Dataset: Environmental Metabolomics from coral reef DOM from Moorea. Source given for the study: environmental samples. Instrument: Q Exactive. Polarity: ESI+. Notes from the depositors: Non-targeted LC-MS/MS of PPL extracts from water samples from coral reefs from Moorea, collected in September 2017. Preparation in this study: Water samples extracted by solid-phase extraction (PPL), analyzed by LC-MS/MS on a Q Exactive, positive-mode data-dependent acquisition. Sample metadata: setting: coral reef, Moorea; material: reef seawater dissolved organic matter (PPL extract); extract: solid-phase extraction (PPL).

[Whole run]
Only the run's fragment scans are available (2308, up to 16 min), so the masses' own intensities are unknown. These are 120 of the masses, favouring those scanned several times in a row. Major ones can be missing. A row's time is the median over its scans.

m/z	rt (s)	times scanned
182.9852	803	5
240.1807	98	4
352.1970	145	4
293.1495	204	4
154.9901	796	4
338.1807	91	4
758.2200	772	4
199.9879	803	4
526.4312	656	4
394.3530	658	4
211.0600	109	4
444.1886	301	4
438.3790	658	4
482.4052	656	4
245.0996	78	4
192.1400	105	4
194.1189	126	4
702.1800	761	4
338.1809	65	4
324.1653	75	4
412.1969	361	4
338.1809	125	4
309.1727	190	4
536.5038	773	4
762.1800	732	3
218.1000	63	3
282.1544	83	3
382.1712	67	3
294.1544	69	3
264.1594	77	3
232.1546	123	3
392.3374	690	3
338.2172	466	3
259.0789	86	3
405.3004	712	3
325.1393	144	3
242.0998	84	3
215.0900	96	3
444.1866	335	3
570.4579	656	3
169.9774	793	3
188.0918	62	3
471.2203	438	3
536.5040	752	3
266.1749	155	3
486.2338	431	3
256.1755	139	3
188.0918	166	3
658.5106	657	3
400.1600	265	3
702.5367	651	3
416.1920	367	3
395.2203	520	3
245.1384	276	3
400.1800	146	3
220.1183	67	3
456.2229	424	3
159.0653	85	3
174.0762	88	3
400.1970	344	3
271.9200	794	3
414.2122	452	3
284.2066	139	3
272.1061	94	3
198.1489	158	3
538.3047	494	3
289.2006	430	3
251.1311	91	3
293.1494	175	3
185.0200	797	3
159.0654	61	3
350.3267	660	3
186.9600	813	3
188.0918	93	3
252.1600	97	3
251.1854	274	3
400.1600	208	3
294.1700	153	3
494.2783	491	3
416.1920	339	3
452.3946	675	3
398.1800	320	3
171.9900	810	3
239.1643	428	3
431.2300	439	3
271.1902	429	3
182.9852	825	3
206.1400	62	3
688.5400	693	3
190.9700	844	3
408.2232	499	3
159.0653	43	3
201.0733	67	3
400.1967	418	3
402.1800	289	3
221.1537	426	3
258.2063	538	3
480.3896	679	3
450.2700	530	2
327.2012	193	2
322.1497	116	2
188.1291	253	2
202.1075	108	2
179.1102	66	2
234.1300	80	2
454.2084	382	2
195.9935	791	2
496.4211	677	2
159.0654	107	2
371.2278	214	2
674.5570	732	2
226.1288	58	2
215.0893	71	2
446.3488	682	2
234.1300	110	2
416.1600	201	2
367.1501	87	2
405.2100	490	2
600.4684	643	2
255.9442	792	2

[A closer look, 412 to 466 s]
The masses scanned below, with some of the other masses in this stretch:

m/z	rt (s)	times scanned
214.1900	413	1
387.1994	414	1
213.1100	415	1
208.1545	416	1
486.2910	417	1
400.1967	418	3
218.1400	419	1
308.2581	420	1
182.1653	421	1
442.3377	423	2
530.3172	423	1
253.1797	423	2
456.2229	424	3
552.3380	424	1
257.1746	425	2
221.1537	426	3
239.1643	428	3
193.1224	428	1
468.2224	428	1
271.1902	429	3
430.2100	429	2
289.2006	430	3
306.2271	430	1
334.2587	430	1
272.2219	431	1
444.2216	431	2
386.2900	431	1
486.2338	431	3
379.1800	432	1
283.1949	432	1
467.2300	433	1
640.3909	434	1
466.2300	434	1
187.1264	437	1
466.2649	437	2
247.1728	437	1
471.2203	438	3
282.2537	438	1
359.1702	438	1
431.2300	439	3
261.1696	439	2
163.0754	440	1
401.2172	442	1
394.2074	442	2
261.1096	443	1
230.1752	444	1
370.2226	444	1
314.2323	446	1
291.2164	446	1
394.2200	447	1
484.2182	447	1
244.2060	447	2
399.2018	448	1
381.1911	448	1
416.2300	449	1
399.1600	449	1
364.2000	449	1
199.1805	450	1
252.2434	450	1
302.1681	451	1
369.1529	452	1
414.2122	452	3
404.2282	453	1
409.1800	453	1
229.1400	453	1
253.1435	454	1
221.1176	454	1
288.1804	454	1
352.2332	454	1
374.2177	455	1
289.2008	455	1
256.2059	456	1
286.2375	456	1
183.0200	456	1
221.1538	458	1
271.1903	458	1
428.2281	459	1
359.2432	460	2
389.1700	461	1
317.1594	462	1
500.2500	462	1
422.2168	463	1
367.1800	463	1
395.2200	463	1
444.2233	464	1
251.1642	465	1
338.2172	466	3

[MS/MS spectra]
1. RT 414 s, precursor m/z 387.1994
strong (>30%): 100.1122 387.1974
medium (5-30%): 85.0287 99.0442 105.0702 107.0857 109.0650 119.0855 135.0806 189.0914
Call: Fragments with one fitting formula: 135.0806 C9H11O+, 119.0855 C9H11+, 109.0650 C7H9O+, 107.0857 C8H11+, 105.0702 C8H9+, 100.1122 C6H14N+, 99.0442 C5H7O2+, 85.0287 C4H5O2+. No confident formula. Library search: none.

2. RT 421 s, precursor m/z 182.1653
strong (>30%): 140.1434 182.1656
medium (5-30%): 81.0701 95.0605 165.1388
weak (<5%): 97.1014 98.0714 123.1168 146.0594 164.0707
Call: Ion formula C10H20N3+; adduct and structure open. Estimated probability 1.00.
Peaks: 182.1656 C10H20N3+ precursor; 165.1388 C10H17N2+; 140.1434 C9H18N+; 123.1168 C9H15+; 98.0714 C4H8N3+; 97.1014 C7H13+; 95.0605 C5H7N2+; 81.0701 C6H9+

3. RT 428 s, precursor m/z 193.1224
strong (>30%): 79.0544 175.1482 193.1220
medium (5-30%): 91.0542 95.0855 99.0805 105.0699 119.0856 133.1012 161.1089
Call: Ion formula C12H17O2+; adduct and structure open. Estimated probability 1.00.
Peaks: 193.1220 C12H17O2+ precursor; 133.1012 C10H13+; 119.0856 C9H11+; 105.0699 C8H9+; 99.0805 C6H11O+; 95.0855 C7H11+; 91.0542 C7H7+; 79.0544 C6H7+

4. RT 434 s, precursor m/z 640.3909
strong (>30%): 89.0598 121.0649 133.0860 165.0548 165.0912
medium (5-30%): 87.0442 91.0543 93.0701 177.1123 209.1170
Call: [M+NH4]+ of C30H54O13, probably OCCOCCOCCOCCOCCOCCOCCOCCOCCOCCOCCOCCOc1ccccc1. Estimated probability 0.74. Likely class: Phenol ethers.
Possible structures for C30H54O13 [M+NH4]+ (probability): 0.74 OCCOCCOCCOCCOCCOCCOCCOCCOCCOCCOCCOCCOc1ccccc1; 0.26 something else
Peaks: 209.1170 C12H17O3+; 177.1123 C8H17O4+; 165.0912 C10H13O2+; 165.0548 C9H9O3+; 133.0860 C6H13O3+; 121.0649 C8H9O+; 93.0701 C7H9+; 91.0543 C7H7+; 89.0598 C4H9O2+; 87.0442 C4H7O2+

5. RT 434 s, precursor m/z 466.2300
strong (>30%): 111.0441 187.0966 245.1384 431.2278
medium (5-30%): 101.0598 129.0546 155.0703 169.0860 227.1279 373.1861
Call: Ion formula probably C20H36NO11+. Estimated probability 0.68.
Possible structures for C20H32O11 [M+NH4]+ (probability): 0.36 CC(O)CC(=O)OC(C)CC(=O)OC(C)CC(=O)OC(C)CC(=O)OC(C)CC(=O)O; 0.64 something else
Peaks: 373.1861 C18H29O8+; 245.1384 C12H21O5+; 227.1279 C12H19O4+; 187.0966 C9H15O4+; 169.0860 C9H13O3+; 155.0703 C8H11O3+; 129.0546 C6H9O3+; 111.0441 C6H7O2+; 101.0598 C5H9O2+

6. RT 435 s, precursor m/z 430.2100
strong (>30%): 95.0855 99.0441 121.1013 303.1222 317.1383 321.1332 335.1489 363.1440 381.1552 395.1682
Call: Ion formula probably C21H28N5O5+. Estimated probability 0.56.
Peaks: 381.1552 C20H21N4O4+; 363.1440 C20H19N4O3+; 335.1489 C16H21N3O5+•; 321.1332 C15H19N3O5+•; 317.1383 C18H21O5+; 303.1222 C17H19O5+; 121.1013 C9H13+; 99.0441 C5H7O2+; 95.0855 C7H11+

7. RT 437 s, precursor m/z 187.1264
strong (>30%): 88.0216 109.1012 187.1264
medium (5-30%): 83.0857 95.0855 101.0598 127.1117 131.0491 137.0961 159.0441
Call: Likely formula C9H18N2S ([M+H]+, ion C9H19N2S+). Estimated probability 0.77.
Possible structures for C9H18N2S [M+H]+ (probability): 0.38 3-cyclohexyl-1,1-dimethylthiourea, CN(C)C(=S)NC1CCCCC1; 0.62 something else
Peaks: 187.1264 C9H19N2S+ precursor; 109.1012 C8H13+; 95.0855 C7H11+; 88.0216 C3H6NS+; 83.0857 C6H11+

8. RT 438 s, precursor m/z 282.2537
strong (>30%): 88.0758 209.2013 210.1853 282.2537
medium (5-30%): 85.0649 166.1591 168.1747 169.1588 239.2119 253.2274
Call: Fragments with one fitting formula: 169.1588 C11H21O+, 168.1747 C11H22N+, 166.1591 C11H20N+, 88.0758 C4H10NO+, 85.0649 C5H9O+. Formula candidates: C16H32N3O+ 0.36. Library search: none.

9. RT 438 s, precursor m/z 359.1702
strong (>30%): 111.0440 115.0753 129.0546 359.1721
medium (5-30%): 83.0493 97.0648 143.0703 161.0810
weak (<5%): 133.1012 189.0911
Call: Likely formula C17H26O8 ([M+H]+, ion C17H27O8+). Estimated probability 0.74.
Peaks: 359.1721 C17H27O8+ precursor; 189.0911 C12H13O2+; 161.0810 C7H13O4+; 143.0703 C7H11O3+; 133.1012 C10H13+; 129.0546 C6H9O3+; 115.0753 C6H11O2+; 111.0440 C6H7O2+; 97.0648 C6H9O+; 83.0493 C5H7O+

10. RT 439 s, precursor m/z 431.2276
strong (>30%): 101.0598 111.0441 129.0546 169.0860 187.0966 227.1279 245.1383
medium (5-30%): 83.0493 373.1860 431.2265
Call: Likely formula C21H34O9 ([M+H]+, ion C21H35O9+). Estimated probability 0.84.
Peaks: 431.2265 C21H35O9+ precursor; 373.1860 C18H29O8+; 245.1383 C12H21O5+; 227.1279 C12H19O4+; 187.0966 C9H15O4+; 169.0860 C9H13O3+; 129.0546 C6H9O3+; 111.0441 C6H7O2+; 101.0598 C5H9O2+; 83.0493 C5H7O+

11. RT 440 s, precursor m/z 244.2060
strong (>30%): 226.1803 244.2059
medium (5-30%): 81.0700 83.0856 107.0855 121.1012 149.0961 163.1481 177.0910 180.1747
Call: Fragments with one fitting formula: 163.1481 C12H19+, 121.1012 C9H13+, 107.0855 C8H11+, 83.0856 C6H11+, 81.0700 C6H9+. No confident formula. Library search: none.

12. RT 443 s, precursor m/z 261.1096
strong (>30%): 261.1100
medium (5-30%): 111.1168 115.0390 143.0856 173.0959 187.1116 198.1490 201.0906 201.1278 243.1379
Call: Ion formula probably C13H18NaO4+. Estimated probability 0.56.
Peaks: 261.1100 C13H18NaO4+ precursor; 201.0906 C13H13O2+; 187.1116 C13H15O+; 173.0959 C12H13O+; 143.0856 C11H11+; 115.0390 C5H7O3+; 111.1168 C8H15+

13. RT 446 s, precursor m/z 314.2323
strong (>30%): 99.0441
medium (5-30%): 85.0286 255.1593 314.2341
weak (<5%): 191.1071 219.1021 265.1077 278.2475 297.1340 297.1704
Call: Ion formula C17H32NO4+; adduct and structure open. Estimated probability 1.00. Likely class: Fatty Acyls.
Peaks: 314.2341 C17H32NO4+ precursor; 255.1593 C14H23O4+; 99.0441 C5H7O2+; 85.0286 C4H5O2+

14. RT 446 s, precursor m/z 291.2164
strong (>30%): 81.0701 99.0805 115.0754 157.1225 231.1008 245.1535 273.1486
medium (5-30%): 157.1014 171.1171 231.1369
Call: Ion formula probably C15H31O5+. Estimated probability 0.85.
Peaks: 157.1225 C9H17O2+; 157.1014 C12H13+; 115.0754 C6H11O2+; 99.0805 C6H11O+; 81.0701 C6H9+

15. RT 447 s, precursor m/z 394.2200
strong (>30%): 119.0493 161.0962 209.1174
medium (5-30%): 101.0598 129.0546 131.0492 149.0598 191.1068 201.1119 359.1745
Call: Ion formula C19H33NNaO6+; adduct and structure open. This ion alone may not settle the call. Estimated probability 0.91.
Peaks: 209.1174 C12H17O3+; 201.1119 C10H17O4+; 191.1068 C12H15O2+; 161.0962 C11H13O+; 149.0598 C9H9O2+; 131.0492 C9H7O+; 129.0546 C6H9O3+; 119.0493 C8H7O+; 101.0598 C5H9O2+

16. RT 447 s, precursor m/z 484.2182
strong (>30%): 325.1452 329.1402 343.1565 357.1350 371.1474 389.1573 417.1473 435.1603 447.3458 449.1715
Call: Ion formula C23H34NO10+; adduct and structure open.

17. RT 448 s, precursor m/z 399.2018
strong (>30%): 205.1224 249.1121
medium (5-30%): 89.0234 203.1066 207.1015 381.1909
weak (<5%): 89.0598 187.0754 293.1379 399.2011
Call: Ion formula probably C20H31O8+. This ion alone may not settle the call. Estimated probability 0.57.
Peaks: 399.2011 C20H31O8+ precursor; 381.1909 C20H29O7+; 293.1379 C16H21O5+; 249.1121 C14H17O4+; 207.1015 C12H15O3+; 205.1224 C13H17O2+; 203.1066 C13H15O2+; 89.0234 C3H5O3+

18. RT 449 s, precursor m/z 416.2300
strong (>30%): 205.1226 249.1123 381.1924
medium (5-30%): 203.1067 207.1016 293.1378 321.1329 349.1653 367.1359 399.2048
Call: Likely calcium adduct ion: CaC14H38N3O8+. Estimated probability 0.63.

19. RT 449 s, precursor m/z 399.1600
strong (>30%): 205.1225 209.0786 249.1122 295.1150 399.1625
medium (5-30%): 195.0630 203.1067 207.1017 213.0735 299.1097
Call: Likely formula C17H28O9 ([M+Na]+, ion C17H28NaO9+). Estimated probability 0.72.
Peaks: 399.1625 C17H28NaO9+ precursor; 299.1097 C12H20NaO7+; 295.1150 C13H20NaO6+; 249.1122 C14H17O4+; 213.0735 C8H14NaO5+; 209.0786 C9H14NaO4+; 207.1017 C12H15O3+; 205.1225 C13H17O2+; 203.1067 C13H15O2+; 195.0630 C8H12NaO4+

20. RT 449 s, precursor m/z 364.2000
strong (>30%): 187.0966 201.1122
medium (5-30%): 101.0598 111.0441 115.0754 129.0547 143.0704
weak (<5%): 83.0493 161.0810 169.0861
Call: Fragments with one fitting formula: 143.0704 C7H11O3+, 129.0547 C6H9O3+, 115.0754 C6H11O2+, 111.0441 C6H7O2+, 101.0598 C5H9O2+. No confident formula. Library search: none.

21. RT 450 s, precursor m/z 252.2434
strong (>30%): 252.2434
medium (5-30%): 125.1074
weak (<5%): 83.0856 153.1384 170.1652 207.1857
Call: [M+H]+ of C15H29N3; best candidate, uncertain: 2,3-dicyclohexyl-1,1-dimethylguanidine, CN(C)C(=NC1CCCCC1)NC1CCCCC1. Estimated probability 0.51. Likely class: Organonitrogen compounds.
Possible structures for C15H29N3 [M+H]+ (probability): 0.51 2,3-dicyclohexyl-1,1-dimethylguanidine, CN(C)C(=NC1CCCCC1)NC1CCCCC1; 0.49 something else
Peaks: 252.2434 C15H30N3+ precursor; 207.1857 C13H23N2+; 170.1652 C9H20N3+; 153.1384 C9H17N2+; 125.1074 C7H13N2+; 83.0856 C6H11+

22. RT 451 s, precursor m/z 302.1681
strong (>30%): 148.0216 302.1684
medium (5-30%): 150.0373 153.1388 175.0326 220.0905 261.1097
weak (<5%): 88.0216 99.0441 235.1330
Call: Fragments with one fitting formula: 99.0441 C5H7O2+. Formula candidates: C17H24N3S+ 0.19. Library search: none.

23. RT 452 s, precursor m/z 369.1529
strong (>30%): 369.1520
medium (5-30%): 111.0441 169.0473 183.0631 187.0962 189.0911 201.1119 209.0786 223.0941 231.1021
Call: Likely formula C16H26O8 ([M+Na]+, ion C16H26NaO8+). A better scan would help confirm this. Estimated probability 0.86.
Peaks: 369.1520 C16H26NaO8+ precursor; 231.1021 C14H15O3+; 223.0941 C10H16NaO4+; 209.0786 C9H14NaO4+; 201.1119 C10H17O4+; 189.0911 C12H13O2+; 187.0962 C9H15O4+; 183.0631 C7H12NaO4+; 169.0473 C6H10NaO4+; 111.0441 C6H7O2+

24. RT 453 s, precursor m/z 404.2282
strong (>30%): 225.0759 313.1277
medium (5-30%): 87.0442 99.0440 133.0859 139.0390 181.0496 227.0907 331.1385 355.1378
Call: Fragments with one fitting formula: 139.0390 C7H7O3+, 133.0859 C6H13O3+, 99.0440 C5H7O2+, 87.0442 C4H7O2+. No confident formula. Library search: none.

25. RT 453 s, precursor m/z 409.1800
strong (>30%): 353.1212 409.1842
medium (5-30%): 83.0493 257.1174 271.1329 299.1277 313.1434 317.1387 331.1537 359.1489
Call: Fragments with one fitting formula: 83.0493 C5H7O+. No confident formula. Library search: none.

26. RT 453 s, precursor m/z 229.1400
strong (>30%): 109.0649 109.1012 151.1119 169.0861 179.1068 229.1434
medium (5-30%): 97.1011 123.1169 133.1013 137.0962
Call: No confident formula. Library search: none.

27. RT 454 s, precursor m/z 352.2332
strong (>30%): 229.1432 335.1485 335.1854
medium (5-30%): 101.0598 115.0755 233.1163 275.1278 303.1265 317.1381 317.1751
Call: Ion formula C16H34NO7+; adduct and structure open. A better scan would help confirm this. Some main peaks are unassigned, so the spectrum may be mixed.

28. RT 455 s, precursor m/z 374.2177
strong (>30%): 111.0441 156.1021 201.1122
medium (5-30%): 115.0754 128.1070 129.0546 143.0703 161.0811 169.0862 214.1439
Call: Ion formula probably C18H32NO7+. Estimated probability 0.84.
Peaks: 214.1439 C11H20NO3+; 201.1122 C10H17O4+; 169.0862 C9H13O3+; 161.0811 C7H13O4+; 156.1021 C8H14NO2+; 143.0703 C7H11O3+; 129.0546 C6H9O3+; 128.1070 C7H14NO+; 115.0754 C6H11O2+; 111.0441 C6H7O2+

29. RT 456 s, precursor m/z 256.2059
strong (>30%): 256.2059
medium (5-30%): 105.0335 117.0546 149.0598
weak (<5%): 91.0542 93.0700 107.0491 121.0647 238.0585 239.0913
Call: Ion formula probably C18H26N+. May be an in-source fragment.

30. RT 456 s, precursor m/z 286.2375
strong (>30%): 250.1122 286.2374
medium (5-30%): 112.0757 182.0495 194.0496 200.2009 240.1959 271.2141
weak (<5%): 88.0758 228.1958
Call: Ion formula probably C16H32NO3+. A better scan would help confirm this.

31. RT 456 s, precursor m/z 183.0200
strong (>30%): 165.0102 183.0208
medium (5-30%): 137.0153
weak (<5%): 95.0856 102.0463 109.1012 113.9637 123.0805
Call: Likely formula C9H7ClO2 ([M+H]+, ion C9H8ClO2+). Estimated probability 0.88.
Possible structures for C9H7ClO2 [M+H]+ (probability): 0.28 4-chlorocinnamic acid, O=C(O)C=Cc1ccc(Cl)cc1; 0.06 3-(2-chlorophenyl)prop-2-enoic acid, O=C(O)C=Cc1ccccc1Cl; 0.04 6-chloro-3-methyl-3H-2-benzofuran-1-one, CC1OC(=O)c2cc(Cl)ccc21; 0.03 3-(3-chlorophenyl)prop-2-enoic acid, O=C(O)C=Cc1cccc(Cl)c1; 0.59 something else
Peaks: 183.0208 C9H8ClO2+ precursor; 165.0102 C9H6ClO+; 137.0153 C8H6Cl+

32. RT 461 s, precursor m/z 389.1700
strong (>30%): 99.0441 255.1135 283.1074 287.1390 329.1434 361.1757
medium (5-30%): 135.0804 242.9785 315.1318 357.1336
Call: Likely formula C20H24N2O6 ([M+H]+, ion C20H25N2O6+). Estimated probability 0.82.
Peaks: 361.1757 C19H25N2O5+; 287.1390 C16H19N2O3+; 283.1074 C16H15N2O3+; 255.1135 C15H15N2O2+; 135.0804 C9H11O+; 99.0441 C5H7O2+

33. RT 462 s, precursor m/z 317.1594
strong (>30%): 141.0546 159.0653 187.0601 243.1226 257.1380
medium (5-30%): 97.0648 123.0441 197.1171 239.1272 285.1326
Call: Likely formula C15H24O7 ([M+H]+, ion C15H25O7+). Estimated probability 0.90.
Peaks: 285.1326 C14H21O6+; 257.1380 C13H21O5+; 243.1226 C12H19O5+; 239.1272 C13H19O4+; 197.1171 C11H17O3+; 187.0601 C8H11O5+; 159.0653 C7H11O4+; 141.0546 C7H9O3+; 123.0441 C7H7O2+; 97.0648 C6H9O+

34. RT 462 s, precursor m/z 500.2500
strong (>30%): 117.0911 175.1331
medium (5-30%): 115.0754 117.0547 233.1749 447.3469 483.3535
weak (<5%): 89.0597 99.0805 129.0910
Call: Ion formula probably C24H38NO10+. A better scan would help confirm this. Estimated probability 0.75.
Peaks: 233.1749 C12H25O4+; 175.1331 C9H19O3+; 129.0910 C7H13O2+; 117.0911 C6H13O2+; 117.0547 C5H9O3+; 115.0754 C6H11O2+; 89.0597 C4H9O2+

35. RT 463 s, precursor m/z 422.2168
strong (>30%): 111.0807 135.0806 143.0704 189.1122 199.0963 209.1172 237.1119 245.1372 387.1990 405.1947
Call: Ion formula probably C22H32NO7+. Estimated probability 0.77.
Peaks: 237.1119 C13H17O4+; 209.1172 C12H17O3+; 199.0963 C10H15O4+; 189.1122 C9H17O4+; 143.0704 C7H11O3+; 135.0806 C9H11O+; 111.0807 C7H11O+

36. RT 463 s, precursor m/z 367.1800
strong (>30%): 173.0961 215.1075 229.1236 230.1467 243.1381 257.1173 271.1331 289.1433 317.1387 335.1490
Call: Likely calcium adduct ion: CaC18H31O5+. Estimated probability 0.52.

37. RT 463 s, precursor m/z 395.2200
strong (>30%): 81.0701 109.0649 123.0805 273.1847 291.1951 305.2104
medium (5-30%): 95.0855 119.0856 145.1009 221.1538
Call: Fragments with one fitting formula: 145.1009 C11H13+, 123.0805 C8H11O+, 119.0856 C9H11+, 109.0649 C7H9O+, 95.0855 C7H11+, 81.0701 C6H9+. No confident formula. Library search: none.

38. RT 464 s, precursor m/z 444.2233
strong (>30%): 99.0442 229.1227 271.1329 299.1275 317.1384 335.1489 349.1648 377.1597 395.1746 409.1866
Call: Likely formula C21H30O9 ([M+NH4]+, ion C21H34NO9+). Estimated probability 0.94.
Peaks: 409.1866 C21H29O8+; 377.1597 C20H25O7+; 349.1648 C19H25O6+; 335.1489 C18H23O6+; 317.1384 C18H21O5+; 299.1275 C18H19O4+; 229.1227 C15H17O2+; 99.0442 C5H7O2+

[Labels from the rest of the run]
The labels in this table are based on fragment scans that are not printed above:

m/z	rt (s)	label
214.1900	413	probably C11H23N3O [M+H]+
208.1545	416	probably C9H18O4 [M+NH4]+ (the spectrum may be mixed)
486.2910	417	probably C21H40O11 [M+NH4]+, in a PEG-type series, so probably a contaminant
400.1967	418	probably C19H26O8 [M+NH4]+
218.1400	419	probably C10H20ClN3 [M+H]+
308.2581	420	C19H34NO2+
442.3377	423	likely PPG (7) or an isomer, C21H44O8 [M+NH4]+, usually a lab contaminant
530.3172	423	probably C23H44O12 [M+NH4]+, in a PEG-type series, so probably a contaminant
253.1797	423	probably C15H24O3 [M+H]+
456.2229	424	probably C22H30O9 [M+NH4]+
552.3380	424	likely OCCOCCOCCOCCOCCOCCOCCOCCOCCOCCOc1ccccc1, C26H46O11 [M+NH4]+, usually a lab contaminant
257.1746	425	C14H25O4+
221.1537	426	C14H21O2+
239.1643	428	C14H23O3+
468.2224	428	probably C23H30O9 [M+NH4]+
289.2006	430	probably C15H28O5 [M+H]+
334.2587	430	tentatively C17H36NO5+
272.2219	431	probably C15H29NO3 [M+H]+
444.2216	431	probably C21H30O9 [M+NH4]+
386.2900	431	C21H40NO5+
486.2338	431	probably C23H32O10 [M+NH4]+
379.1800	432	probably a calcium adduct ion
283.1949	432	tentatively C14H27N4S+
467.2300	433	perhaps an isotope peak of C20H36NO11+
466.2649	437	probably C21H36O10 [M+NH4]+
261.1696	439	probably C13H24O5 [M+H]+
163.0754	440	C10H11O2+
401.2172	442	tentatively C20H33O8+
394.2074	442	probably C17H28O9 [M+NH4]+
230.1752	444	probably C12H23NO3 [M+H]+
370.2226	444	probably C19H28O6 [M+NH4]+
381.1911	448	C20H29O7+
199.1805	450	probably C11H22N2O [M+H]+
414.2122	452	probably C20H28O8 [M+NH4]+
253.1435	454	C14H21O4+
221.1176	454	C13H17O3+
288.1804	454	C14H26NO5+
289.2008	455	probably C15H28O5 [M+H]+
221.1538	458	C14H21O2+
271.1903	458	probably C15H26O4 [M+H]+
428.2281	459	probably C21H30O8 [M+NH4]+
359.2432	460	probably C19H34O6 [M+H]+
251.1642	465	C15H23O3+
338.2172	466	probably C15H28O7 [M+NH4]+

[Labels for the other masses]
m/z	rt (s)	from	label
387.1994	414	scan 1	unlabelled
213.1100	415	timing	probably [M+Na]+ of the molecule that gives 208.1545 (C9H18O4)
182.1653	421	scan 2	C10H20N3+
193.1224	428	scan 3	C12H17O2+
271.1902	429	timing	probably [M+H-H2O]+ of the molecule that gives 289.2006 (C15H28O5)
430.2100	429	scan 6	tentatively C21H28N5O5+
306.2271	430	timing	probably [M+NH4]+ of the molecule that gives 289.2006 (C15H28O5)
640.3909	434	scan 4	likely OCCOCCOCCOCCOCCOCCOCCOCCOCCOCCOCCOCCOc1ccccc1, C30H54O13 [M+NH4]+, usually a lab contaminant
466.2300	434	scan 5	tentatively C20H36NO11+
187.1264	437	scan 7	probably C9H18N2S [M+H]+
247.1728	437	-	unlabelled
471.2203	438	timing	probably [M+Na]+ of the molecule that gives 466.2649 (C21H36O10)
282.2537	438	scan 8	unlabelled
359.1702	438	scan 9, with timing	probably [M+H-H2O]+ of the molecule that gives 394.2074 (C17H28O9)
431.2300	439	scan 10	probably C21H34O9 [M+H]+
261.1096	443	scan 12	tentatively C13H18NaO4+
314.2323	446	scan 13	C17H32NO4+
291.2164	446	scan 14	tentatively C15H31O5+
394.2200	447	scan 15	probably C19H33NNaO6+
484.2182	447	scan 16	probably C23H34NO10+
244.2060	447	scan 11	unlabelled
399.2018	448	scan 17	tentatively C20H31O8+
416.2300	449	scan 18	probably a calcium adduct ion
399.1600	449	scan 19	probably C17H28O9 [M+Na]+
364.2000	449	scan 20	unlabelled
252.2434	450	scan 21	tentatively 2,3-dicyclohexyl-1,1-dimethylguanidine, C15H29N3 [M+H]+, usually a lab contaminant
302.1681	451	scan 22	unlabelled
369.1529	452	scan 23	probably C16H26O8 [M+Na]+
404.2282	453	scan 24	unlabelled
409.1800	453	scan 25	unlabelled
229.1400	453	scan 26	unlabelled
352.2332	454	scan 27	probably C16H34NO7+ (the spectrum may be mixed)
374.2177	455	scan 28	tentatively C18H32NO7+
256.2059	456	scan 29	tentatively C18H26N+
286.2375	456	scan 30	tentatively C16H32NO3+
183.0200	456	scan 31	probably C9H7ClO2 [M+H]+
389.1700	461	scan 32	probably C20H24N2O6 [M+H]+
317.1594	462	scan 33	probably C15H24O7 [M+H]+
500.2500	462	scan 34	tentatively C24H38NO10+
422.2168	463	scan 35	tentatively C22H32NO7+
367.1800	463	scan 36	probably a calcium adduct ion
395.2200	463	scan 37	unlabelled
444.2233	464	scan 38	probably C21H30O9 [M+NH4]+

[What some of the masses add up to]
- At 416 s, 2 masses probably come from one molecule, C9H18O4: 208.1545 [M+NH4]+ and 213.1100 [M+Na]+.
- At 430 s, 3 masses probably come from one molecule, C15H28O5: 289.2006 [M+H]+, 306.2271 [M+NH4]+ and 271.1902 [M+H-H2O]+.
- At 437 s, 2 masses probably come from one molecule, C21H36O10: 466.2649 [M+NH4]+ and 471.2203 [M+Na]+.
- At 442 s, 2 masses probably come from one molecule, C17H28O9: 394.2074 [M+NH4]+ and 359.1702 [M+H-H2O]+.